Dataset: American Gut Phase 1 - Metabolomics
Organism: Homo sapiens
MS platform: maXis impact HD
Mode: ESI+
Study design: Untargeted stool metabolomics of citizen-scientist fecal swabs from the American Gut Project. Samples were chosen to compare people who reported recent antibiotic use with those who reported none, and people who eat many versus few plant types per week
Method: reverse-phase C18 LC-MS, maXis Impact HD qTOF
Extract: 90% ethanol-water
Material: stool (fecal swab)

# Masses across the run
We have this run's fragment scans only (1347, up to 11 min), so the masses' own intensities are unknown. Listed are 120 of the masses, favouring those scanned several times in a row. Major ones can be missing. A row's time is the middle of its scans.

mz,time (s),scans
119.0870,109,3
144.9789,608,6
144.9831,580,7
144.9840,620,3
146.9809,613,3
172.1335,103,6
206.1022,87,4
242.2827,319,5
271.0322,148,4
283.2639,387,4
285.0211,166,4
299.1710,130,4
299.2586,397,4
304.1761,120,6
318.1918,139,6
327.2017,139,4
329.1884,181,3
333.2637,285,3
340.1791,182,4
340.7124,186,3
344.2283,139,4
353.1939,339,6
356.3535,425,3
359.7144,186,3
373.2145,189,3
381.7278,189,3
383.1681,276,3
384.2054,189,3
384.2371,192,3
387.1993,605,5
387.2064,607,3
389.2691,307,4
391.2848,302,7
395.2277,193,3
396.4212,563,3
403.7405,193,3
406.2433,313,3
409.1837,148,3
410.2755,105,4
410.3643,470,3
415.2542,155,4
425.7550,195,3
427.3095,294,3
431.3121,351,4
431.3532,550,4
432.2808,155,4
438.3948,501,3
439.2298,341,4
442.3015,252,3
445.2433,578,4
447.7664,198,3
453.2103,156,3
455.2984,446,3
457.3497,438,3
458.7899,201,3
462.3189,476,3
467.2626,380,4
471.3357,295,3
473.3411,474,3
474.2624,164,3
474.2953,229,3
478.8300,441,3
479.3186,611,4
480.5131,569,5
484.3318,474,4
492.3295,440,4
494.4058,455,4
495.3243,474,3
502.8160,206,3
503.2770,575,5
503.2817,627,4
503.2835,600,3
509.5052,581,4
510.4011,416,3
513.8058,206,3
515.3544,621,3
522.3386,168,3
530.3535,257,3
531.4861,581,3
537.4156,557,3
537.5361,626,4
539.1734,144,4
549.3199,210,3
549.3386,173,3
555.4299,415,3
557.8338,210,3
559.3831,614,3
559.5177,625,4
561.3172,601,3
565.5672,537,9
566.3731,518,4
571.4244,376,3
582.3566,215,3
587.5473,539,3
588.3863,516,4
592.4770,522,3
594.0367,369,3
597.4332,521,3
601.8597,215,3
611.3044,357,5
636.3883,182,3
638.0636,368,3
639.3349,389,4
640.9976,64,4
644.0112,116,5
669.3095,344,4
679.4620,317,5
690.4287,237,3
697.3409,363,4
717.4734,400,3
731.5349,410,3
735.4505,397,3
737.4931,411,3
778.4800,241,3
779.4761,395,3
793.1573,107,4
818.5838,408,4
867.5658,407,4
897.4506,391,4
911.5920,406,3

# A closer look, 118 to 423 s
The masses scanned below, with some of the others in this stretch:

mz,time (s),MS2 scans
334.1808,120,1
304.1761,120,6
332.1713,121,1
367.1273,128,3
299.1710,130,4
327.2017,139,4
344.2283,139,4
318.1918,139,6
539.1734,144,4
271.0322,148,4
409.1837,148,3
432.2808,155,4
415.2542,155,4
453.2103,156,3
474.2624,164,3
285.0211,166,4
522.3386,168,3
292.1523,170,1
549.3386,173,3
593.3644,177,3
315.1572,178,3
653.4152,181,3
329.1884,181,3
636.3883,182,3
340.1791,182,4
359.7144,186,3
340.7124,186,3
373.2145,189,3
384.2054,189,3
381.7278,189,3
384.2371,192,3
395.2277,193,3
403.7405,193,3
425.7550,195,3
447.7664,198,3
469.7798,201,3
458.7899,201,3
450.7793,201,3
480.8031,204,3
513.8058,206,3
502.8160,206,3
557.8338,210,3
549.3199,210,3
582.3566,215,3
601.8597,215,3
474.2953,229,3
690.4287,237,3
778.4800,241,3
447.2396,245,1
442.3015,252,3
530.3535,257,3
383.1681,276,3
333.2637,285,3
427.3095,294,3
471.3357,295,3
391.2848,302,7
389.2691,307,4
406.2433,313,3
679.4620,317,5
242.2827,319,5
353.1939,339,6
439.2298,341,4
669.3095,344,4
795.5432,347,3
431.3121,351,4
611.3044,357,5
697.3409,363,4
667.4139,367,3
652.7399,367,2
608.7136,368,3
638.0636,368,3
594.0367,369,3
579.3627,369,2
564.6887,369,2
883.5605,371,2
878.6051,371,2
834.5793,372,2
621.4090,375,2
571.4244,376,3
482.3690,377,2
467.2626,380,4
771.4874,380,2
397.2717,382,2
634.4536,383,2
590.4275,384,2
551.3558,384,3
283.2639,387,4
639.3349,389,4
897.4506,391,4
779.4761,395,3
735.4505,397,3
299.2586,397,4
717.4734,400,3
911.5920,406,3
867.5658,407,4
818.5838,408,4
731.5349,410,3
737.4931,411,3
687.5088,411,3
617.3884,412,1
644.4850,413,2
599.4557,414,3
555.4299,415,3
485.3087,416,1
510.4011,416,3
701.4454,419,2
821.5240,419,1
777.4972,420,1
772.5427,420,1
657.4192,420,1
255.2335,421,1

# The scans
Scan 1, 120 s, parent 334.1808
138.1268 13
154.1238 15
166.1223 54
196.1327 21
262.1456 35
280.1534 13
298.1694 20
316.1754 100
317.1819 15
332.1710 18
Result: Fragments with one fitting formula: 138.1268 C9H16N+.

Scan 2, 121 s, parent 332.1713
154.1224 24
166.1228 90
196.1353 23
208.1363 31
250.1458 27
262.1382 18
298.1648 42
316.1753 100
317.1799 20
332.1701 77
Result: Fragments with one fitting formula: 166.1228 C10H16NO+.

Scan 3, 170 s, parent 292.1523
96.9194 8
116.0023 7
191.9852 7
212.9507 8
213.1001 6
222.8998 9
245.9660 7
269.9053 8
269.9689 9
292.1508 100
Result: Best ion formula, uncertain: C14H23NNaO4+. Another ion of the same compound would help confirm this.

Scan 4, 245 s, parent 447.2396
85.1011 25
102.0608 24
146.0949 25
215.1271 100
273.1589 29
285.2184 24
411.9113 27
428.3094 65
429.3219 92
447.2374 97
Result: Fragments with one fitting formula: 85.1011 C6H13+.

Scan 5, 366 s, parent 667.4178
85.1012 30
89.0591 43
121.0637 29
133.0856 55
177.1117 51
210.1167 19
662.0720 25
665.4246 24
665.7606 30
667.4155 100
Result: Fragments with one fitting formula: 89.0591 C4H9O2+, 85.1012 C6H13+. Possible markers: 89.0591 (polyethylene glycol unit).

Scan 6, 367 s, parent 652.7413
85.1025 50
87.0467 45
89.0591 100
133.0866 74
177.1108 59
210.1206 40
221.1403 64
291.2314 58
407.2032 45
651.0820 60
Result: Fragments with one fitting formula: 133.0866 C6H13O3+, 89.0591 C4H9O2+. Possible markers: 133.0866 (polyethylene glycol unit), 89.0591 (polyethylene glycol unit).

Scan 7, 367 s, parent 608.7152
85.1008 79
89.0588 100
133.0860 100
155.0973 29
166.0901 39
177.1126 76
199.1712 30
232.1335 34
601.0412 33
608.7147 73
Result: Fragments with one fitting formula: 133.0860 C6H13O3+, 89.0588 C4H9O2+, 85.1008 C6H13+. Possible markers: 133.0860 (polyethylene glycol unit), 89.0588 (polyethylene glycol unit).

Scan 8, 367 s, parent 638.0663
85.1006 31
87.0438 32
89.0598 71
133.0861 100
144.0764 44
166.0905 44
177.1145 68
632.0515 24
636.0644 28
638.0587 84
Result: Fragments with one fitting formula: 133.0861 C6H13O3+, 89.0598 C4H9O2+, 87.0438 C4H7O2+, 85.1006 C6H13+. Possible markers: 133.0861 (polyethylene glycol unit), 89.0598 (polyethylene glycol unit).

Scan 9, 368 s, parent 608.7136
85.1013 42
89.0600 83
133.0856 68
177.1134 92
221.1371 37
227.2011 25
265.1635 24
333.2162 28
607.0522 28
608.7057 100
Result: Fragments with one fitting formula: 89.0600 C4H9O2+, 85.1013 C6H13+. Possible markers: 89.0600 (polyethylene glycol unit).

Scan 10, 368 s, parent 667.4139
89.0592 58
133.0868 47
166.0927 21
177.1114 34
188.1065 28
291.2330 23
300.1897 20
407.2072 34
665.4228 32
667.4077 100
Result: Fragments with one fitting formula: 89.0592 C4H9O2+. Possible markers: 89.0592 (polyethylene glycol unit).

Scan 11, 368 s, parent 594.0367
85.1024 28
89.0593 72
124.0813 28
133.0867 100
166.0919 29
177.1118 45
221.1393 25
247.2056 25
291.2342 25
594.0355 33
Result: Fragments with one fitting formula: 89.0593 C4H9O2+. Possible markers: 89.0593 (polyethylene glycol unit).

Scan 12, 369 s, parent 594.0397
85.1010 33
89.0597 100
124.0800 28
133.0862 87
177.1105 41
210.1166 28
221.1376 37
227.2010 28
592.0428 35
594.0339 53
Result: Fragments with one fitting formula: 133.0862 C6H13O3+, 89.0597 C4H9O2+, 85.1010 C6H13+. Possible markers: 133.0862 (polyethylene glycol unit), 89.0597 (polyethylene glycol unit).

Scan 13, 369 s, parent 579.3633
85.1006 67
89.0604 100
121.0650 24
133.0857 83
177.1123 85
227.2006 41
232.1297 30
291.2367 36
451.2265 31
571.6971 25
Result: Fragments with one fitting formula: 121.0650 C8H9O+, 89.0604 C4H9O2+, 85.1006 C6H13+. Possible markers: 89.0604 (polyethylene glycol unit).

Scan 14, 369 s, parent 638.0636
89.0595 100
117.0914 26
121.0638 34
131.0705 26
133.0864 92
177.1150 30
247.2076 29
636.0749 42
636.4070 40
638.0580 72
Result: Fragments with one fitting formula: 133.0864 C6H13O3+, 131.0705 C6H11O3+, 117.0914 C6H13O2+, 89.0595 C4H9O2+. Possible markers: 133.0864 (polyethylene glycol unit), 89.0595 (polyethylene glycol unit).

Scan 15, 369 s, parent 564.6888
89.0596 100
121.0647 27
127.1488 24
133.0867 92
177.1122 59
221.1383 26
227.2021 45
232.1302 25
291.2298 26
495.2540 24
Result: Fragments with one fitting formula: 127.1488 C9H19+, 89.0596 C4H9O2+. Possible markers: 89.0596 (polyethylene glycol unit).

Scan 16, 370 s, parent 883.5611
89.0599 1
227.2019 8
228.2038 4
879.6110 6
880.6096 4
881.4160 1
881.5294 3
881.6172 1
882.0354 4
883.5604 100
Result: Best ion formula, uncertain: C42H84NaO17+.

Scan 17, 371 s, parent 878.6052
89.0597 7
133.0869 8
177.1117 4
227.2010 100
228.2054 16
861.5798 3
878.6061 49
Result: [M+NH4]+ of C42H84O17; probably CCCCCCCCCCCC(=O)OCCOCCOCCOCCOCCOCCOCCOCCOCCOCCOCCOCCOCCOCCOCCO or a near isomer. Likely class: Fatty Acyls.
Peaks: m/z 89.0597 C4H9O2+; m/z 177.1117 C8H17O4+; m/z 227.2010 C14H27O2+; m/z 878.6061 C42H88NO17+ precursor

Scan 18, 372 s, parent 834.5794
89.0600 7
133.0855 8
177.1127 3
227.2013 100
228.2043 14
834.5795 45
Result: [M+NH4]+ of C40H80O16; probably CCCCCCCCCCCC(=O)OCCOCCOCCOCCOCCOCCOCCOCCOCCOCCOCCOCCOCCOCCO or a near isomer. Likely class: Fatty Acyls.
Peaks: m/z 89.0600 C4H9O2+; m/z 133.0855 C6H13O3+; m/z 227.2013 C14H27O2+; m/z 834.5795 C40H84NO16+ precursor

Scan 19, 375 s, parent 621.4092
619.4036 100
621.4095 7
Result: Likely formula C30H60O11 ([M+Na]+, ion C30H60NaO11+). What was isolated is the M+2 isotope of that ion.

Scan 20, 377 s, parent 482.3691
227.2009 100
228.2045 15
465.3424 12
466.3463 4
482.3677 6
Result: [M+NH4]+ of C24H48O8; probably CCCCCCCCCCCC(=O)OCCOCCOCCOCCOCCOCCO or a near isomer.
Peaks: m/z 227.2009 C14H27O2+; m/z 465.3424 C24H49O8+ loss of NH3; m/z 482.3677 C24H52NO8+ precursor

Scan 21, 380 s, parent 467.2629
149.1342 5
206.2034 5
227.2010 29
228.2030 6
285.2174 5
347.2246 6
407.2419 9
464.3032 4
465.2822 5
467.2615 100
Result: Best ion formula, uncertain: C25H39O8+.
Peaks: m/z 227.2010 C14H27O2+; m/z 407.2419 C23H35O6+ loss of C2H4O2; m/z 467.2615 C25H39O8+ precursor
Structure candidates for C25H38O8 [M+H]+, most likely first: COC(=O)C1CCC2(O)C3CCC4(O)CC(OC(C)=O)CCC4(COC(C)=O)C3CCC12C: 0.15; other: 0.85

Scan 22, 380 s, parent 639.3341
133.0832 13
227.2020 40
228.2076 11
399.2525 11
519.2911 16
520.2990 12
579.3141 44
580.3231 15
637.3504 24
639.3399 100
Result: Mass differences fit C2H4O2 to 579.3141.

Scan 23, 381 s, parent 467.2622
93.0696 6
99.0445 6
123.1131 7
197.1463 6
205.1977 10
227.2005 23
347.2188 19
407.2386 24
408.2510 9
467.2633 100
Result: Best ion formula, uncertain: C23H40NaO8+. This scan alone may not settle the call.
Peaks: m/z 93.0696 C7H9+; m/z 99.0445 C5H7O2+; m/z 227.2005 C14H27O2+; m/z 347.2188 C19H32NaO4+; m/z 407.2386 C21H36NaO6+ loss of C2H4O2; m/z 408.2510 C23H36O6+•; m/z 467.2633 C23H40NaO8+ precursor

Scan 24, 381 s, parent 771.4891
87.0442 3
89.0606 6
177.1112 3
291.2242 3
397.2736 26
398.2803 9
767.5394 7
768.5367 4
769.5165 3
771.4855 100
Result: [M+Na]+ of C39H72O13; best candidate, uncertain: CCCCCCCCCc1ccc(OCCOCCOCCOCCOCCOCCOCCOCCOCCOCCOCCOCCO)cc1. Another ion of the same compound would help confirm this.
Peaks: m/z 87.0442 C4H7O2+; m/z 177.1112 C8H17O4+; m/z 397.2736 C26H37O3+; m/z 771.4855 C39H72NaO13+ precursor

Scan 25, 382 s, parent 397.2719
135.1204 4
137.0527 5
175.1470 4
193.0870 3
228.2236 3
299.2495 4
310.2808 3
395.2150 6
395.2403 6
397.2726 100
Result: Best ion formula, uncertain: C19H42O6P+. This scan alone may not settle the call.

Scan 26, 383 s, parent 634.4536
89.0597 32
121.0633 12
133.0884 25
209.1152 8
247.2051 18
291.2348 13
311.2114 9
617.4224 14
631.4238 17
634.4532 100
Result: Ion formula C33H64NO10+; adduct and structure open. This scan alone may not settle the call.

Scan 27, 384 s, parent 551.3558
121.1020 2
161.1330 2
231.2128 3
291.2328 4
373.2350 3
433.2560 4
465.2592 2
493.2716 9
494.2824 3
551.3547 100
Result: Best ion formula, uncertain: C31H51O8+. This scan alone may not settle the call.

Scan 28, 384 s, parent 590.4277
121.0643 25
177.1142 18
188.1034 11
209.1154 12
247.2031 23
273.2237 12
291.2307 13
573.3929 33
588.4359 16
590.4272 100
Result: Ion formula C31H60NO9+; adduct and structure open. This scan alone may not settle the call.

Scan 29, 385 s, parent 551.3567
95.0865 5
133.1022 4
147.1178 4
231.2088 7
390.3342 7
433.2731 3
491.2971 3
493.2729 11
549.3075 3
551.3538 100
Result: Best ion formula, uncertain: C31H51O8+. This scan alone may not settle the call.

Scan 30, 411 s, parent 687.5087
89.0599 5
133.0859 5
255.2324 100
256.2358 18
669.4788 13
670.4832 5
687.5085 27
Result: Likely formula C35H72O12 ([M+H]+, ion C35H73O12+). Likely class: Organooxygen compounds. What was isolated is the M+2 isotope of that ion.

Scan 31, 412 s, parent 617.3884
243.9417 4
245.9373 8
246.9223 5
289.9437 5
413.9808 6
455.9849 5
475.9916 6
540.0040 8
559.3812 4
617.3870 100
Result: Best ion formula, uncertain: C30H58NaO11+. This scan alone may not settle the call.

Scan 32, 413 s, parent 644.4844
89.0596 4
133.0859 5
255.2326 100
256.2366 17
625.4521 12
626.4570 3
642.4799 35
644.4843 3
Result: Best ion formula, uncertain: C34H71KNO7+. Another ion of the same compound would help confirm this.
Peaks: m/z 255.2326 C16H31O2+

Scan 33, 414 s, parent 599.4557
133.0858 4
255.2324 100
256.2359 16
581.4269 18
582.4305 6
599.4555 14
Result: Best ion formula, uncertain: C31H65O10+. What was isolated is the M+2 isotope of that ion.

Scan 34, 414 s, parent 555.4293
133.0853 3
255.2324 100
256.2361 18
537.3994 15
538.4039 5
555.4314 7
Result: Best ion formula, uncertain: C29H61O9+. What was isolated is the M+2 isotope of that ion.

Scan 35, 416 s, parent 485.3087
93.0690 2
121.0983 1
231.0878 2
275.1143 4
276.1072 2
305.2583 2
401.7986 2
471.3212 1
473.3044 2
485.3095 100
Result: Best ion formula, uncertain: C24H46NaO8+. This scan alone may not settle the call.

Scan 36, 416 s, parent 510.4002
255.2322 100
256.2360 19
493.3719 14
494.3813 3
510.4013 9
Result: [M+NH4]+ of C26H52O8; a weak lead is CCCCCCCCCCCCCC(=O)OCCOCCOCCOCCOCCOCCO or something close to it.
Peaks: m/z 255.2322 C16H31O2+; m/z 493.3719 C26H53O8+ loss of NH3; m/z 510.4013 C26H56NO8+ precursor

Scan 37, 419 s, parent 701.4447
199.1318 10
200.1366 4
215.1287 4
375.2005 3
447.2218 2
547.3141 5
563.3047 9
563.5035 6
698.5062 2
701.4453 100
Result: Best ion formula, uncertain: C35H66NaO12+. Another ion of the same compound would help confirm this.

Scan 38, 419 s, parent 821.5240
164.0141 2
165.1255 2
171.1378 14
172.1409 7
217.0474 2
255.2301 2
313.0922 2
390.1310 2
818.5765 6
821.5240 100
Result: Best ion formula, uncertain: C40H78NaO15+. This scan alone may not settle the call.

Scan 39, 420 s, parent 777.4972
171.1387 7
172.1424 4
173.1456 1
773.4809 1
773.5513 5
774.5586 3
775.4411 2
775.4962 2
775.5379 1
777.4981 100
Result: Best ion formula, uncertain: C38H74NaO14+. This scan alone may not settle the call.

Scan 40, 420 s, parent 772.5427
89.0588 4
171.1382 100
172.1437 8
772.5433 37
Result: [M+NH4]+ of C38H74O14; a weak lead is CCCCCCCC(=O)OCCOCCOCCOCCOCCOCCOCCOCCOCCOCCOCCOC(=O)CCCCCCC or something close to it. This scan alone may not settle the call.
Peaks: m/z 171.1382 C10H19O2+; m/z 772.5433 C38H78NO14+ precursor
Structure candidates for C38H74O14 [M+NH4]+, most likely first: CCCCCCCC(=O)OCCOCCOCCOCCOCCOCCOCCOCCOCCOCCOCCOC(=O)CCCCCCC: 0.23; CCCCCCCCCC(=O)OCCOCCOCCOCCOCCOCCOCCOCCOCCOCCOCCOC(=O)CCCCC: 0.19; CCCCCCCC(=O)OCCOCCOCCOCCOCCOCCOCCOCCOCCOCCOCCOC(=O)C(CC)CCCC: 0.11; CCCCC(CC)C(=O)OCCOCCOCCOCCOCCOCCOCCOCCOCCOCCOCCOC(=O)C(CC)CCCC: 0.04; other: 0.43

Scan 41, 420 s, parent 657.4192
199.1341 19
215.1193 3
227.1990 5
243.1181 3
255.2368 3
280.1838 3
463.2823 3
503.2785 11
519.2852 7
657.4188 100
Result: Unknown.

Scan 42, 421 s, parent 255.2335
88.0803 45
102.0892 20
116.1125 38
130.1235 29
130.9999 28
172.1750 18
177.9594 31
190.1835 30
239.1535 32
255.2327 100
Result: Best ion formula, uncertain: C16H31O2+. This scan alone may not settle the call. Some main peaks are unassigned, so the spectrum may be mixed.

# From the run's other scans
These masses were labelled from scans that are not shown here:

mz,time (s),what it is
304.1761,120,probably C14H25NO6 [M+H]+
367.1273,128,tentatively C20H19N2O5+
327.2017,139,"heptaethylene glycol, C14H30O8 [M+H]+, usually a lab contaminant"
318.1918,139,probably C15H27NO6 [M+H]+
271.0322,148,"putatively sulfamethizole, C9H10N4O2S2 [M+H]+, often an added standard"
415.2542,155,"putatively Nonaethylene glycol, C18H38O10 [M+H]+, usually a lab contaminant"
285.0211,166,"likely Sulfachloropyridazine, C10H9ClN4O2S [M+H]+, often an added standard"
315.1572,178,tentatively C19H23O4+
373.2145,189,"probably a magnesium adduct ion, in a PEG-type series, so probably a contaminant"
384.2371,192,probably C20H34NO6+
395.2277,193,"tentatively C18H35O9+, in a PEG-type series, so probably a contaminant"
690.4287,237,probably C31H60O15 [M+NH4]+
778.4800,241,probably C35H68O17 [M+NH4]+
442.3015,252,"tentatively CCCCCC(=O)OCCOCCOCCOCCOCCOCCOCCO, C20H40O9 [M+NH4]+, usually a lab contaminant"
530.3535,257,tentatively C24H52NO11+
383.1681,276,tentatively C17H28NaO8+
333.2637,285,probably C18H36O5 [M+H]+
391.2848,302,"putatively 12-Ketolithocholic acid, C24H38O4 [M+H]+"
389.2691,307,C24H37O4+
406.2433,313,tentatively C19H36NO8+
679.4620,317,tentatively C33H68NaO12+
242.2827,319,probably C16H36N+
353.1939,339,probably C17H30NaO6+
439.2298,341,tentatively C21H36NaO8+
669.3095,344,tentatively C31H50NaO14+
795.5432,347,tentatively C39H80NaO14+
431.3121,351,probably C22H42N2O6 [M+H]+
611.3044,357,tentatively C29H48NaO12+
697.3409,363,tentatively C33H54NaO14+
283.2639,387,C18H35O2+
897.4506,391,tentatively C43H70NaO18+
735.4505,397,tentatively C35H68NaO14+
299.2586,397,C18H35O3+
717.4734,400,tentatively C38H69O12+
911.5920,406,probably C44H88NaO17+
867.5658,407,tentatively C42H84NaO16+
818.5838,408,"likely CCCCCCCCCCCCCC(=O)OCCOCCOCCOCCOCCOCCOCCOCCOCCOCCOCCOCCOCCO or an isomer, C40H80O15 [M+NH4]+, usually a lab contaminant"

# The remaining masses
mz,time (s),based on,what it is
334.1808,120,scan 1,unknown
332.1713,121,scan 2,unknown
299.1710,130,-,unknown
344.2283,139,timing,"probably [M+NH4]+ of the molecule that gives 327.2017 (heptaethylene glycol), usually a lab contaminant"
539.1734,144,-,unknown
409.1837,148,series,"likely an ethoxylated polymer, one of a series with steps of C2H4O"
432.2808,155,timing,"probably [M+NH4]+ of the molecule that gives 415.2542 (putatively Nonaethylene glycol), usually a lab contaminant"
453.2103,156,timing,"probably [M+K]+ of the molecule that gives 415.2542 (putatively Nonaethylene glycol), usually a lab contaminant"
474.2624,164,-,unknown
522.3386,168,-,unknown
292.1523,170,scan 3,tentatively C14H23NNaO4+
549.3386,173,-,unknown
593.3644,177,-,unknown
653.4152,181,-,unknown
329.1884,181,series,"likely an ethoxylated polymer, one of a series with steps of C2H4O"
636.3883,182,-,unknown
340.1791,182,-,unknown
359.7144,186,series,"likely an ethoxylated polymer, one of a series with steps of C2H4O"
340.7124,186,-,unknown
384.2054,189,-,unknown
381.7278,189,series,"likely an ethoxylated polymer, one of a series with steps of C2H4O"
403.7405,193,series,"likely an ethoxylated polymer, one of a series with steps of C2H4O"
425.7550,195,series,"likely an ethoxylated polymer, one of a series with steps of C2H4O"
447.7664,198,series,"likely an ethoxylated polymer, one of a series with steps of C2H4O"
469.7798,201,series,"likely an ethoxylated polymer, one of a series with steps of C2H4O"
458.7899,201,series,"likely an ethoxylated polymer, one of a series with steps of C2H4O"
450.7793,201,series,"likely an ethoxylated polymer, one of a series with steps of C2H4O"
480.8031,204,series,"likely an ethoxylated polymer, one of a series with steps of C2H4O"
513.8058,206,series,"likely an ethoxylated polymer, one of a series with steps of C2H4O"
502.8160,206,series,"likely an ethoxylated polymer, one of a series with steps of C2H4O"
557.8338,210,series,"likely an ethoxylated polymer, one of a series with steps of C2H4O"
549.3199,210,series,"likely an ethoxylated polymer, one of a series with steps of C2H4O"
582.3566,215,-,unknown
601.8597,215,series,"likely an ethoxylated polymer, one of a series with steps of C2H4O"
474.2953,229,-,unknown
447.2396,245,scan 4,unknown
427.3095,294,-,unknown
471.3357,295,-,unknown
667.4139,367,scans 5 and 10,unknown
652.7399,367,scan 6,unknown
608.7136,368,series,"likely an ethoxylated polymer, one of a series with steps of C2H4O"
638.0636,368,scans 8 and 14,unknown
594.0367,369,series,"likely an ethoxylated polymer, one of a series with steps of C2H4O"
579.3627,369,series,"likely an ethoxylated polymer, one of a series with steps of C2H4O"
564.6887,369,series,"likely an ethoxylated polymer, one of a series with steps of C2H4O"
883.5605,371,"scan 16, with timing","probably [M+Na]+ of the molecule that gives 878.6051 (C42H84O17), usually a lab contaminant"
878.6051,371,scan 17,"likely CCCCCCCCCCCC(=O)OCCOCCOCCOCCOCCOCCOCCOCCOCCOCCOCCOCCOCCOCCOCCO or an isomer, C42H84O17 [M+NH4]+, usually a lab contaminant"
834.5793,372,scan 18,"likely CCCCCCCCCCCC(=O)OCCOCCOCCOCCOCCOCCOCCOCCOCCOCCOCCOCCOCCOCCO or an isomer, C40H80O16 [M+NH4]+, usually a lab contaminant"
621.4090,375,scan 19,perhaps an isotope peak of C30H60NaO11+
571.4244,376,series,"likely an ethoxylated polymer, one of a series with steps of C2H4O"
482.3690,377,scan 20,"likely CCCCCCCCCCCC(=O)OCCOCCOCCOCCOCCOCCO or an isomer, C24H48O8 [M+NH4]+, usually a lab contaminant"
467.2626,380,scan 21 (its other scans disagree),tentatively C25H39O8+
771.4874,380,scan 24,"tentatively CCCCCCCCCc1ccc(OCCOCCOCCOCCOCCOCCOCCOCCOCCOCCOCCOCCO)cc1, C39H72O13 [M+Na]+, usually a lab contaminant"
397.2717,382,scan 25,tentatively C19H42O6P+
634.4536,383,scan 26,probably C33H64NO10+
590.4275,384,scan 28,probably C31H60NO9+
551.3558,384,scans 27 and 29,tentatively C31H51O8+
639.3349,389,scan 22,unknown
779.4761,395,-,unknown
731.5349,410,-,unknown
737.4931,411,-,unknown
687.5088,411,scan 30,perhaps an isotope peak of C35H73O12+
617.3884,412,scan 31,"tentatively C30H58NaO11+, in a PEG-type series, so probably a contaminant"
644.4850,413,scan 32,tentatively C34H71KNO7+
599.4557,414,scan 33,perhaps an isotope peak of C31H65O10+
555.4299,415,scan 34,perhaps an isotope peak of C29H61O9+
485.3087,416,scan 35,tentatively C24H46NaO8+
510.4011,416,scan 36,"tentatively CCCCCCCCCCCCCC(=O)OCCOCCOCCOCCOCCOCCO or an isomer, C26H52O8 [M+NH4]+, usually a lab contaminant"
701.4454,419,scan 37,tentatively C35H66NaO12+
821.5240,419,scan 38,tentatively C40H78NaO15+
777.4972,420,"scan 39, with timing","probably [M+Na]+ of the molecule that gives 772.5427 (C38H74O14), usually a lab contaminant"
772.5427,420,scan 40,"tentatively CCCCCCCC(=O)OCCOCCOCCOCCOCCOCCOCCOCCOCCOCCOCCOC(=O)CCCCCCC or an isomer, C38H74O14 [M+NH4]+, usually a lab contaminant"
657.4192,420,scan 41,unknown
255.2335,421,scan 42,tentatively C16H31O2+ (the spectrum may be mixed)

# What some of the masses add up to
- At 139 s, 2 masses probably come from one molecule, heptaethylene glycol (C14H30O8), usually a lab contaminant: 327.2017 [M+H]+ and 344.2283 [M+NH4]+.
- At 155 s, 3 masses probably come from one molecule, putatively Nonaethylene glycol (C18H38O10), usually a lab contaminant: 415.2542 [M+H]+, 432.2808 [M+NH4]+ and 453.2103 [M+K]+.
- At 371 s, 2 masses probably come from one molecule, likely CCCCCCCCCCCC(=O)OCCOCCOCCOCCOCCOCCOCCOCCOCCOCCOCCOCCOCCOCCOCCO or an isomer (C42H84O17), usually a lab contaminant: 878.6051 [M+NH4]+ and 883.5605 [M+Na]+.
- At 420 s, 2 masses probably come from one molecule, tentatively CCCCCCCC(=O)OCCOCCOCCOCCOCCOCCOCCOCCOCCOCCOCCOC(=O)CCCCCCC or an isomer (C38H74O14), usually a lab contaminant: 772.5427 [M+NH4]+ and 777.4972 [M+Na]+.